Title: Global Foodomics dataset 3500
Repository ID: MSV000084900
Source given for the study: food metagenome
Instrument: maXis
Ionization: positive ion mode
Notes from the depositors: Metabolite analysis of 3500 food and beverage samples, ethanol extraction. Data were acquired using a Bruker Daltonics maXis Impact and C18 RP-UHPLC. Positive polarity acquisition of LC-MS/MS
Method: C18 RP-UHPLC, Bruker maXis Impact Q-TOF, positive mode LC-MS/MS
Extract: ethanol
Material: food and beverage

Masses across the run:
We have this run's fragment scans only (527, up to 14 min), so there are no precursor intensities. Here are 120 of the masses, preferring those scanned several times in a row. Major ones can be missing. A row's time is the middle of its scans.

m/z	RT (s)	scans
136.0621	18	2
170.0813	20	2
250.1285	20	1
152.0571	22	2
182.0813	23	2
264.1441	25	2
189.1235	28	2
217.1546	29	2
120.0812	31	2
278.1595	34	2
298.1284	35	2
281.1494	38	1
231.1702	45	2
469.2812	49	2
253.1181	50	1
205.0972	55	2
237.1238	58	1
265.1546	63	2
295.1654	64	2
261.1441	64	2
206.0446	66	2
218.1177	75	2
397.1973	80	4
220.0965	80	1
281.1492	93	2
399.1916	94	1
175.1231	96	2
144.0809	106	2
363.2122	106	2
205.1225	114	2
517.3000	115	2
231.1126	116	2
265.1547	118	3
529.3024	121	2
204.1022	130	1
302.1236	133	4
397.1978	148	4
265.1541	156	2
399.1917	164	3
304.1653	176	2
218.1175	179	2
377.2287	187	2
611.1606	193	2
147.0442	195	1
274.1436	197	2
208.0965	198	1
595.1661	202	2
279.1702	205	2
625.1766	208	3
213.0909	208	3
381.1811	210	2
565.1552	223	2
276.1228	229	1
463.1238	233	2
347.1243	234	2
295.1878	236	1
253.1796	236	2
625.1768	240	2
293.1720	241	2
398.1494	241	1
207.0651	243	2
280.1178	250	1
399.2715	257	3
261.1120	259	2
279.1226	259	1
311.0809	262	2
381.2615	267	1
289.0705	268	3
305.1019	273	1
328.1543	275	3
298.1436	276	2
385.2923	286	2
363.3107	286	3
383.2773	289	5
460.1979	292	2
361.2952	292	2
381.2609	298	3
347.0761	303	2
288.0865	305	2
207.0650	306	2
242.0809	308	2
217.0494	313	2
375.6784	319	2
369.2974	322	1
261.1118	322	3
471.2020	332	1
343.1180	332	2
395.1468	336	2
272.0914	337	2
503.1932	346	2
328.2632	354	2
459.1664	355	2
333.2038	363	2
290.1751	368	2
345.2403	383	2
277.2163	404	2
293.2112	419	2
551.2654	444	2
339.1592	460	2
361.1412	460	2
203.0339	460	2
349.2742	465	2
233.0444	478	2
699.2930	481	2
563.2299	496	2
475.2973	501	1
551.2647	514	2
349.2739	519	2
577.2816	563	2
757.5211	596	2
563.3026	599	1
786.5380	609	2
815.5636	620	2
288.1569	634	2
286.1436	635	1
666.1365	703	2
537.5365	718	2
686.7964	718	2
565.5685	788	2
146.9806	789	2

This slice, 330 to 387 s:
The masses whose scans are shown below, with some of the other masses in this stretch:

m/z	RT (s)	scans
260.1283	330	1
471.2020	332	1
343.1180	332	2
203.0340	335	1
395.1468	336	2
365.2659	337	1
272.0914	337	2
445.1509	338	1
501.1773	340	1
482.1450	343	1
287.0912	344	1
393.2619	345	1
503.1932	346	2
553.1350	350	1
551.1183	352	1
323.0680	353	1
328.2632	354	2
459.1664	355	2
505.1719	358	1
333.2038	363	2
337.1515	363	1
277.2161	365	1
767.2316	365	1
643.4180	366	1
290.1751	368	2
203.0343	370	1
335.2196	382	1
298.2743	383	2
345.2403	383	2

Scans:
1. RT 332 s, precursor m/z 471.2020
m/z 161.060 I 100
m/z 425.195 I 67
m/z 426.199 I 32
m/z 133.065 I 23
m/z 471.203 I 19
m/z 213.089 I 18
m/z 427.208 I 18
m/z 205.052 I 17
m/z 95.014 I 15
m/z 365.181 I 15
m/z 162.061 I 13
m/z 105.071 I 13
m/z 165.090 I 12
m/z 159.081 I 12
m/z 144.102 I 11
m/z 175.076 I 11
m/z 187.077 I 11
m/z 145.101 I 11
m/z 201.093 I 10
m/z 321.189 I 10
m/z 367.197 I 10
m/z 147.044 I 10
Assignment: Small ions: 145.101 C11H13+, 144.102 C7H14NO2+. No formula scored well. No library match.

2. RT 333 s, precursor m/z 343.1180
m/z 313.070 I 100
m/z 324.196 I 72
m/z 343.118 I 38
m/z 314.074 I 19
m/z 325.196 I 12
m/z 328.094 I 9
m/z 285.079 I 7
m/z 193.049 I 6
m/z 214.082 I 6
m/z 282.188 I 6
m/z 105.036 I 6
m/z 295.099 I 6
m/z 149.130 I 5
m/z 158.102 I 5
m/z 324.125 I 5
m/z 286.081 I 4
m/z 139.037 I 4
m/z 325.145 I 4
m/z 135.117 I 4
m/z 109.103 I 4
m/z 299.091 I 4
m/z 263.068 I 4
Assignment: [M+H]+ of C19H18O6; a weak lead is 6-Demethoxytangeretin, COc1ccc(-c2cc(=O)c3c(OC)cc(OC)c(OC)c3o2)cc1 or something close to it.

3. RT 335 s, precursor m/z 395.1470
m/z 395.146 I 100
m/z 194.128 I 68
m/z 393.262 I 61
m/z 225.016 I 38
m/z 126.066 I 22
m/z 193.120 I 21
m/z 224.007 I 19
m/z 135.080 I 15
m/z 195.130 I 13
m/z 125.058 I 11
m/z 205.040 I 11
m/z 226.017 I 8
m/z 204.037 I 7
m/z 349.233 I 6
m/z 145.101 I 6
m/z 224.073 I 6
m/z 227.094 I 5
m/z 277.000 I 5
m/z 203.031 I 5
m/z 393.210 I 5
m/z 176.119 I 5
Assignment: Ion formula C21H24NaO6+; adduct and structure open.

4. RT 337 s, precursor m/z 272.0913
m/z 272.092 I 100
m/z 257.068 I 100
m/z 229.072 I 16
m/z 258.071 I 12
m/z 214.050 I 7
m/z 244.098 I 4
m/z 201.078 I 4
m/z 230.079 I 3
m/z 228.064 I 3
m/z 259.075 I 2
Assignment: C15H14NO4+; most likely C15H13NO4 as [M+H]+. No structure assigned. A better scan would help confirm this.
Peaks:
  m/z 272.092 precursor
  m/z 257.068 C14H11NO4+•
  m/z 244.098 C14H14NO3+ loss of CO
  m/z 214.050 C12H8NO3+ loss of C3H6O

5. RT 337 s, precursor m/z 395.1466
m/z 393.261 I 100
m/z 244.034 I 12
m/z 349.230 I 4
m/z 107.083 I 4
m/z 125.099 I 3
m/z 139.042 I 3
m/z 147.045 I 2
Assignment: C21H24NaO6+; most likely C21H24O6 as [M+Na]+. No structure assigned. Much of the strong signal is not assigned to this ion.

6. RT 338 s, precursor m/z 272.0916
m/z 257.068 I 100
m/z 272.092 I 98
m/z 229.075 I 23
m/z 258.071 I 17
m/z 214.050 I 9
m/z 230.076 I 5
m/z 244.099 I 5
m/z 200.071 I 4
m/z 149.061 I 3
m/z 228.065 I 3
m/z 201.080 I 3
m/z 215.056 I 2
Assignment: C15H14NO4+; most likely C15H13NO4 as [M+H]+. No structure assigned. A better scan would help confirm this.
Peaks:
  m/z 272.092 precursor
  m/z 257.068 C14H11NO4+•
  m/z 214.050 C12H8NO3+ loss of C3H6O
  m/z 200.071 C12H10NO2+ loss of C3H4O2
Chance of each structure for C15H13NO4 [M+H]+:
  0.09 6,8-dimethoxy-3-methyl-9H-carbazole-1,4-dione, COc1cc(OC)c2[nH]c3c(c2c1)C(=O)C(C)=CC3=O
  0.07 5,7-dimethoxy-3-methyl-9H-carbazole-1,4-dione, COc1cc(OC)c2c3c([nH]c2c1)C(=O)C=C(C)C3=O
  0.03 3,6-dimethoxy-2-methyl-9H-carbazole-1,4-dione, COC1=C(C)C(=O)c2[nH]c3ccc(OC)cc3c2C1=O
  0.03 8-hydroxy-3,7-dimethoxy-4-methylindeno[1,2-b]pyridin-5-one, COc1cc2c(cc1O)-c1ncc(OC)c(C)c1C2=O
  0.78 other

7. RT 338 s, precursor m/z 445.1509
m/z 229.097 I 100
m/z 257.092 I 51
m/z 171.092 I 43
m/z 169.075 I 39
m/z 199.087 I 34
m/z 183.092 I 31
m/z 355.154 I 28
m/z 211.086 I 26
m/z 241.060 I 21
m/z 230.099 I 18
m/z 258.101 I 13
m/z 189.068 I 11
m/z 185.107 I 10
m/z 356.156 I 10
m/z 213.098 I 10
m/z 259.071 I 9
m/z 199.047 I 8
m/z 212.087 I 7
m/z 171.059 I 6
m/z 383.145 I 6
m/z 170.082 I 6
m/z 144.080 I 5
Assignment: C24H21N4O5+; most likely C24H20N4O5 as [M+H]+. No structure assigned.
Peaks:
  m/z 259.071 C13H11N2O4+
  m/z 258.101 C14H14N2O3+•
  m/z 257.092 C14H13N2O3+
  m/z 241.060 C13H9N2O3+
  m/z 229.097 C13H13N2O2+
  m/z 213.098 C8H13N4O3+
  m/z 199.087 C12H11N2O+
  m/z 199.047 C6H7N4O4+
  m/z 185.107 C12H13N2+
  m/z 183.092 C12H11N2+
  m/z 171.092 C11H11N2+
  m/z 170.082 C8H12NO3+
  m/z 169.075 C11H9N2+
Chance of each structure for C24H20N4O5 [M+H]+:
  0.10 CC(=O)N1C(C)C(=O)N2c3ccccc3C3(CC(n4cnc5ccccc5c4=O)C(=O)O3)C21
  0.07 CC(=O)c1nc2ccccc2c(=O)n1C1CC2(OC1=O)c1ccccc1N1C(=O)C(C)NC12 (in silico)
  0.83 other

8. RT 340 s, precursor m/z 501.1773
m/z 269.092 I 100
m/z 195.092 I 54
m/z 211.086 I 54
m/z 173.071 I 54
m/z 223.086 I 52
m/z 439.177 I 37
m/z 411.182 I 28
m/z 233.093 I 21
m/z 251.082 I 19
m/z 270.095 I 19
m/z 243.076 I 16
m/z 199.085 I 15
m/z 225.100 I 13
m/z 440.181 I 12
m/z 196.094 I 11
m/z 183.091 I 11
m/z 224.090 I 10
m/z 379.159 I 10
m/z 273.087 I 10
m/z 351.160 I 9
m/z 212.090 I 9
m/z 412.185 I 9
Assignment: Likely calcium adduct ion: CaC17H36N3O9Cl+.

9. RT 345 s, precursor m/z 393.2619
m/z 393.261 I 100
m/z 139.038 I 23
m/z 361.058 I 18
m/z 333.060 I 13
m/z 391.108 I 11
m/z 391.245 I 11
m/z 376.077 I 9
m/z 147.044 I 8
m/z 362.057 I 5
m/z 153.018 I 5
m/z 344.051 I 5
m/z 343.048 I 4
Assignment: Tentative composition C21H38NaO5+. A better scan would help confirm this.

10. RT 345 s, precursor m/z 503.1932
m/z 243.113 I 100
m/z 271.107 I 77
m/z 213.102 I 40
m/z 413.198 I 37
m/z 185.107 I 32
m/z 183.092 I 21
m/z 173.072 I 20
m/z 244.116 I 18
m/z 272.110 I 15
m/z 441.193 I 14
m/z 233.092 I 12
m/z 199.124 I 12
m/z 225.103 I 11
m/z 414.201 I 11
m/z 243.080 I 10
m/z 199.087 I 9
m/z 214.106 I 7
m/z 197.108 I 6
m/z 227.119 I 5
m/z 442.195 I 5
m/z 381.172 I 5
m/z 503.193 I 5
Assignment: C27H27N4O6+; most likely C27H26N4O6 as [M+H]+. No structure assigned. Likely class: Carboxylic acids and derivatives.
Peaks:
  m/z 503.193 precursor
  m/z 441.193 C26H25N4O3+ loss of CH2O3
  m/z 413.198 C25H25N4O2+ loss of C2H2O4
  m/z 381.172 C24H21N4O+
  m/z 271.107 C15H15N2O3+
  m/z 243.113 C14H15N2O2+
  m/z 243.080 C18H11O+
  m/z 233.092 C12H13N2O3+
  m/z 227.119 C14H15N2O+
  m/z 225.103 C14H13N2O+
  m/z 213.102 C13H13N2O+
  m/z 199.124 C13H15N2+
  m/z 199.087 C12H11N2O+
  m/z 197.108 C13H13N2+
  m/z 185.107 C12H13N2+
  m/z 183.092 C12H11N2+
  m/z 173.072 C10H9N2O+
Chance of each structure for C27H26N4O6 [M+H]+:
  0.35 CC(=O)OC(C)c1nc2ccccc2c(=O)n1C1CC2(OC1=O)c1ccccc1N1C(=O)C(C)(C)NC12
  0.65 other

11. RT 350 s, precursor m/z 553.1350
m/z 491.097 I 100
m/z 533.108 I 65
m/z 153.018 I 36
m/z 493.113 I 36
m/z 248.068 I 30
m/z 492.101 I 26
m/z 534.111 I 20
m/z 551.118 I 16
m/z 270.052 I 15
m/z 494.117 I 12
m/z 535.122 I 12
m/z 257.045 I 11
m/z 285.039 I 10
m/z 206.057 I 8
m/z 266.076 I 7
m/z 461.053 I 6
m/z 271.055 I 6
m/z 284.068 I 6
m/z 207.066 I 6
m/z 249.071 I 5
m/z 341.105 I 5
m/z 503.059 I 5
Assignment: Tentative composition C28H25O12+.
Peaks:
  m/z 493.113 C26H21O10+ loss of C2H4O2
  m/z 491.097 C26H19O10+ loss of C2H6O2
  m/z 285.039 C15H9O6+
  m/z 270.052 C15H10O5+•
  m/z 257.045 C14H9O5+
  m/z 248.068 C13H12O5+•
  m/z 207.066 C11H11O4+
  m/z 153.018 C7H5O4+

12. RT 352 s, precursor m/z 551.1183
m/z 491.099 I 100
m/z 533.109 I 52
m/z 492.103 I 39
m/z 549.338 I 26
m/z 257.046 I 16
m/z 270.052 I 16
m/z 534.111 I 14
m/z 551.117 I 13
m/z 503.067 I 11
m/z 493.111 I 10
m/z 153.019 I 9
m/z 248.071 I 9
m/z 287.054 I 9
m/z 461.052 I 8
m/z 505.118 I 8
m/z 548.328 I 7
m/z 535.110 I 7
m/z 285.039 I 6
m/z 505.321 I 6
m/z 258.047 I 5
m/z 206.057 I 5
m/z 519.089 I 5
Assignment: Tentative composition C28H23O12+.
Peaks:
  m/z 551.117 precursor
  m/z 533.109 C28H21O11+ loss of H2O
  m/z 491.099 C26H19O10+ loss of C2H4O2
  m/z 461.052 C24H13O10+ loss of C4H10O2
  m/z 285.039 C15H9O6+
  m/z 270.052 C15H10O5+•
  m/z 153.019 C7H5O4+

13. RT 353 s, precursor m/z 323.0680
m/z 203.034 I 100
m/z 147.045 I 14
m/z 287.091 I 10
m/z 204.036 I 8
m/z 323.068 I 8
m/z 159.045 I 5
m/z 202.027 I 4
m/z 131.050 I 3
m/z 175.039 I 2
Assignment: [M+H]+ of C16H15ClO5; best candidate, uncertain: CC(C)(Cl)C(O)COc1c2ccoc2cc2oc(=O)ccc12. Likely class: Coumarins and derivatives.
Peaks:
  m/z 323.068 precursor
  m/z 203.034 C11H7O4+
  m/z 147.045 C9H7O2+
Chance of each structure for C16H15ClO5 [M+H]+:
  0.56 CC(C)(Cl)C(O)COc1c2ccoc2cc2oc(=O)ccc12
  0.03 CC(C)(Cl)C(O)COc1coc2cc3oc(=O)ccc3cc12 (in silico)
  0.41 other

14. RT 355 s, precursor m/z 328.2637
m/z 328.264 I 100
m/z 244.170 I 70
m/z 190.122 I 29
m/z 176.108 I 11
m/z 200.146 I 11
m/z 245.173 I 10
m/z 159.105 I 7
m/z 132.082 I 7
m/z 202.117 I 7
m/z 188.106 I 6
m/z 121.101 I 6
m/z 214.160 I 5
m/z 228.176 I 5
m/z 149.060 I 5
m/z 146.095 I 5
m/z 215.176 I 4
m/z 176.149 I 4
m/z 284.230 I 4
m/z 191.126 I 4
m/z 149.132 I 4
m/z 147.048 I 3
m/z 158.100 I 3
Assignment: Ion formula C22H34NO+; adduct and structure open.
Peaks:
  m/z 328.264 precursor
  m/z 244.170 C16H22NO+ loss of C6H12
  m/z 214.160 C15H20N+
  m/z 190.122 C12H16NO+
  m/z 176.108 C11H14NO+
  m/z 149.132 C11H17+
  m/z 132.082 C9H10N+
  m/z 121.101 C9H13+

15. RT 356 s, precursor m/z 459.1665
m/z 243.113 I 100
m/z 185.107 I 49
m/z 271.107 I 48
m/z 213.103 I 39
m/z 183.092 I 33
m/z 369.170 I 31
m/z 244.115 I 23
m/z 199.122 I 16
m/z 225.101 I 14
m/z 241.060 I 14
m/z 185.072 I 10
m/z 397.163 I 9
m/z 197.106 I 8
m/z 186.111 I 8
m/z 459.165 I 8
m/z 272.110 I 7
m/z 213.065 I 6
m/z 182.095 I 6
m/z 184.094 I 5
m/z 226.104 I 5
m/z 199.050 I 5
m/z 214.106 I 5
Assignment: C25H23N4O5+; most likely C25H22N4O5 as [M+H]+. No structure assigned.
Peaks:
  m/z 459.165 precursor
  m/z 369.170 C23H21N4O+ loss of C2H2O4
  m/z 243.113 C14H15N2O2+
  m/z 213.103 C13H13N2O+
  m/z 199.050 C11H7N2O2+
  m/z 185.107 C12H13N2+
  m/z 185.072 C11H9N2O+
  m/z 183.092 C12H11N2+
Chance of each structure:
  0.16 CC(=O)c1nc2ccccc2c(=O)n1C1CC2(OC1=O)c1ccccc1N1C(=O)C(C)(C)NC12 as [M+H]+
  0.05 CC(=O)c1nc2ccccc2c(=O)n1C(CC1(O)c2ccccc2N2C(=O)C(C)(C)NC21)C(=O)O as [M+H-H2O]+
  0.79 other

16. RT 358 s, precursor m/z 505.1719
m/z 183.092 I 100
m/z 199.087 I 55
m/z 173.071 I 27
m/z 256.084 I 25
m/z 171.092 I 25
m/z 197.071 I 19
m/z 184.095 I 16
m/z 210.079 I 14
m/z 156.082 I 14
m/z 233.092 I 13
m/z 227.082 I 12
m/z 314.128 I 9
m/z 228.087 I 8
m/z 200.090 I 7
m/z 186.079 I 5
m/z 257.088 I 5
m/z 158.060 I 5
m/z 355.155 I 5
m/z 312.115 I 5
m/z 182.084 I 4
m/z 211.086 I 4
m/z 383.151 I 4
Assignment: C26H25N4O7+; most likely C26H24N4O7 as [M+H]+. No structure assigned. Likely class: Carboxylic acids and derivatives.
Peaks:
  m/z 314.128 C20H16N3O+
  m/z 312.115 C20H14N3O+
  m/z 256.084 C14H12N2O3+•
  m/z 233.092 C12H13N2O3+
  m/z 228.087 C10H14NO5+
  m/z 227.082 C13H11N2O2+
  m/z 210.079 C13H10N2O+•
  m/z 199.087 C12H11N2O+
  m/z 197.071 C12H9N2O+
  m/z 183.092 C12H11N2+
  m/z 173.071 C10H9N2O+
  m/z 171.092 C11H11N2+
  m/z 158.060 C10H8NO+
  m/z 156.082 C11H10N+
Chance of each structure for C26H24N4O7 [M+H]+:
  0.15 Tryptoquialanine B, CC(=O)OC(C)c1nc2ccccc2c(=O)n1C1CC2(OC1=O)c1ccccc1N1C(=O)C(C)N(O)C12
  0.04 CC(=O)ON1C(C)C(=O)N2c3ccccc3C3(CC(n4c(C(C)O)nc5ccccc5c4=O)C(=O)O3)C21 (in silico)
  0.81 other

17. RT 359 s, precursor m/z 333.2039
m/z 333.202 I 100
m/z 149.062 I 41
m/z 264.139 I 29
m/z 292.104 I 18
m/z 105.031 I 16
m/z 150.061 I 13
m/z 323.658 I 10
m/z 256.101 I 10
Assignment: Tentative composition C18H30NaO4+. A better scan would help confirm this.

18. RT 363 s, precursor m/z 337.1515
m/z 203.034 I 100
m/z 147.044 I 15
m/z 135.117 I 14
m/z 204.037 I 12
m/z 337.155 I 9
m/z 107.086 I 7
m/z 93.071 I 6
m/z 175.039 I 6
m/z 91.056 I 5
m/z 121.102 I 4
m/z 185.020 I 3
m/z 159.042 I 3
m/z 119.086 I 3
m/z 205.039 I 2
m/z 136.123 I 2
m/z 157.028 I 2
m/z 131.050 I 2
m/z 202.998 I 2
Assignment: Small ions: 135.117 C10H15+, 107.086 C8H11+. No formula scored well. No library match.

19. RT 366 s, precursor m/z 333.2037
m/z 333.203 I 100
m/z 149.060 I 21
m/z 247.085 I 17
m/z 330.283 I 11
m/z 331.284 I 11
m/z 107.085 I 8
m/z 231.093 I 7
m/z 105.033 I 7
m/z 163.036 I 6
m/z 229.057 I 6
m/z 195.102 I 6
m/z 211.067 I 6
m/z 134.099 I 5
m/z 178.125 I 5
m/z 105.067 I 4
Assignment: Tentative composition C18H30NaO4+. A better scan would help confirm this.

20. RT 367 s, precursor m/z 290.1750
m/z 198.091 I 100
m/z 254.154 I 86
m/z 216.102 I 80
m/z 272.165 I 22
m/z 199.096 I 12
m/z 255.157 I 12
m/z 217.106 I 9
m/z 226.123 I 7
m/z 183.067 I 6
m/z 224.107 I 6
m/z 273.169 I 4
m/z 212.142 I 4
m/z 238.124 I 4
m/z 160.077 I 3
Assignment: Ion formula C17H24NO3+; adduct and structure open.
Peaks:
  m/z 272.165 C17H22NO2+ loss of H2O
  m/z 254.154 C17H20NO+ loss of 2 H2O
  m/z 226.123 C15H16NO+
  m/z 224.107 C15H14NO+
  m/z 216.102 C13H14NO2+ loss of C4H10O

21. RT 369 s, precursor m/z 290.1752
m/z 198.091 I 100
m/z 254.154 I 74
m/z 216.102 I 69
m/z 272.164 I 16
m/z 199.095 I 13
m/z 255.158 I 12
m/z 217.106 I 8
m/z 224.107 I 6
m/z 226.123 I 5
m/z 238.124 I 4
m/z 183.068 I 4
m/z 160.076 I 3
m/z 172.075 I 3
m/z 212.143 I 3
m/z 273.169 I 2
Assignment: Ion formula C17H24NO3+; adduct and structure open.
Peaks:
  m/z 272.164 C17H22NO2+ loss of H2O
  m/z 254.154 C17H20NO+ loss of 2 H2O
  m/z 226.123 C15H16NO+
  m/z 224.107 C15H14NO+
  m/z 216.102 C13H14NO2+ loss of C4H10O

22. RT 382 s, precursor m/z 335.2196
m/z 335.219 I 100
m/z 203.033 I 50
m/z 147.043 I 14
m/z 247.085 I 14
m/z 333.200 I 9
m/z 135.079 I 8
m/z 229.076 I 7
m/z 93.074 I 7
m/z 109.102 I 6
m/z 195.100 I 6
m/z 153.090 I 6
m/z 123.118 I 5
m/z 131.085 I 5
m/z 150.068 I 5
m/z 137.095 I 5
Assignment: Tentative composition C18H32NaO4+. A better scan would help confirm this.

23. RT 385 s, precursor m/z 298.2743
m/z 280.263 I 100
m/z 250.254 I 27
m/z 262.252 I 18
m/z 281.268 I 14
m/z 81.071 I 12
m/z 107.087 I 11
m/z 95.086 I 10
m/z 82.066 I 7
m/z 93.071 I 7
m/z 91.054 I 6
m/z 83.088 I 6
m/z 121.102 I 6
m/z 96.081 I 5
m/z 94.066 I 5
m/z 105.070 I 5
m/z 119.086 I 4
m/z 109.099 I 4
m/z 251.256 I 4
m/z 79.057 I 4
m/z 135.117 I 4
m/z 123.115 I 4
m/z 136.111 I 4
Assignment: Tentatively the lipid SPB 18:2;O2 (C18H35NO2, [M+H]+).
Peaks:
  m/z 280.263 C18H34NO+ loss of H2O
  m/z 250.254 C17H32N+ loss of CH4O2
  m/z 121.102 C9H13+
  m/z 119.086 C9H11+
  m/z 105.070 C8H9+
  m/z 96.081 C6H10N+
  m/z 95.086 C7H11+
  m/z 94.066 C6H8N+
  m/z 91.054 C7H7+

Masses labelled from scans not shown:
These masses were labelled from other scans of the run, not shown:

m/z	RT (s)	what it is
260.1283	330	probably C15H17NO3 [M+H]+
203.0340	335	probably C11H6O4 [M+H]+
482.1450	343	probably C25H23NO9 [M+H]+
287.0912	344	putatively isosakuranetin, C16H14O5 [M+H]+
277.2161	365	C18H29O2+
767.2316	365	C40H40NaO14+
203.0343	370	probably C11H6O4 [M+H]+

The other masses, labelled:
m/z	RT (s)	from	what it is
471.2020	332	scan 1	unlabelled
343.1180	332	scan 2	tentatively 6-Demethoxytangeretin or an isomer, C19H18O6 [M+H]+
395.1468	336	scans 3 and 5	probably C21H24O6 [M+Na]+ (the spectrum may be mixed)
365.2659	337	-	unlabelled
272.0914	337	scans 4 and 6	probably C15H13NO4 [M+H]+
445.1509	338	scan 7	probably C24H20N4O5 [M+H]+
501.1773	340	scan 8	probably a calcium adduct ion
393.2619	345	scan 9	tentatively C21H38NaO5+
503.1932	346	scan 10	probably C27H26N4O6 [M+H]+
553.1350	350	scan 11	tentatively C28H25O12+
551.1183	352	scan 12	tentatively C28H23O12+
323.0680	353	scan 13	tentatively CC(C)(Cl)C(O)COc1c2ccoc2cc2oc(=O)ccc12, C16H15ClO5 [M+H]+
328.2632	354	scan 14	C22H34NO+
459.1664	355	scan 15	probably C25H22N4O5 [M+H]+
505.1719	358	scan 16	probably C26H24N4O7 [M+H]+
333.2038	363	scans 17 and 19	tentatively C18H30NaO4+
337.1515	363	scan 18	unlabelled
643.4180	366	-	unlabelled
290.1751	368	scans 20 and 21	C17H24NO3+
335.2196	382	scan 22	tentatively C18H32NaO4+
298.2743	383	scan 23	tentatively SPB 18:2;O2, C18H35NO2 [M+H]+
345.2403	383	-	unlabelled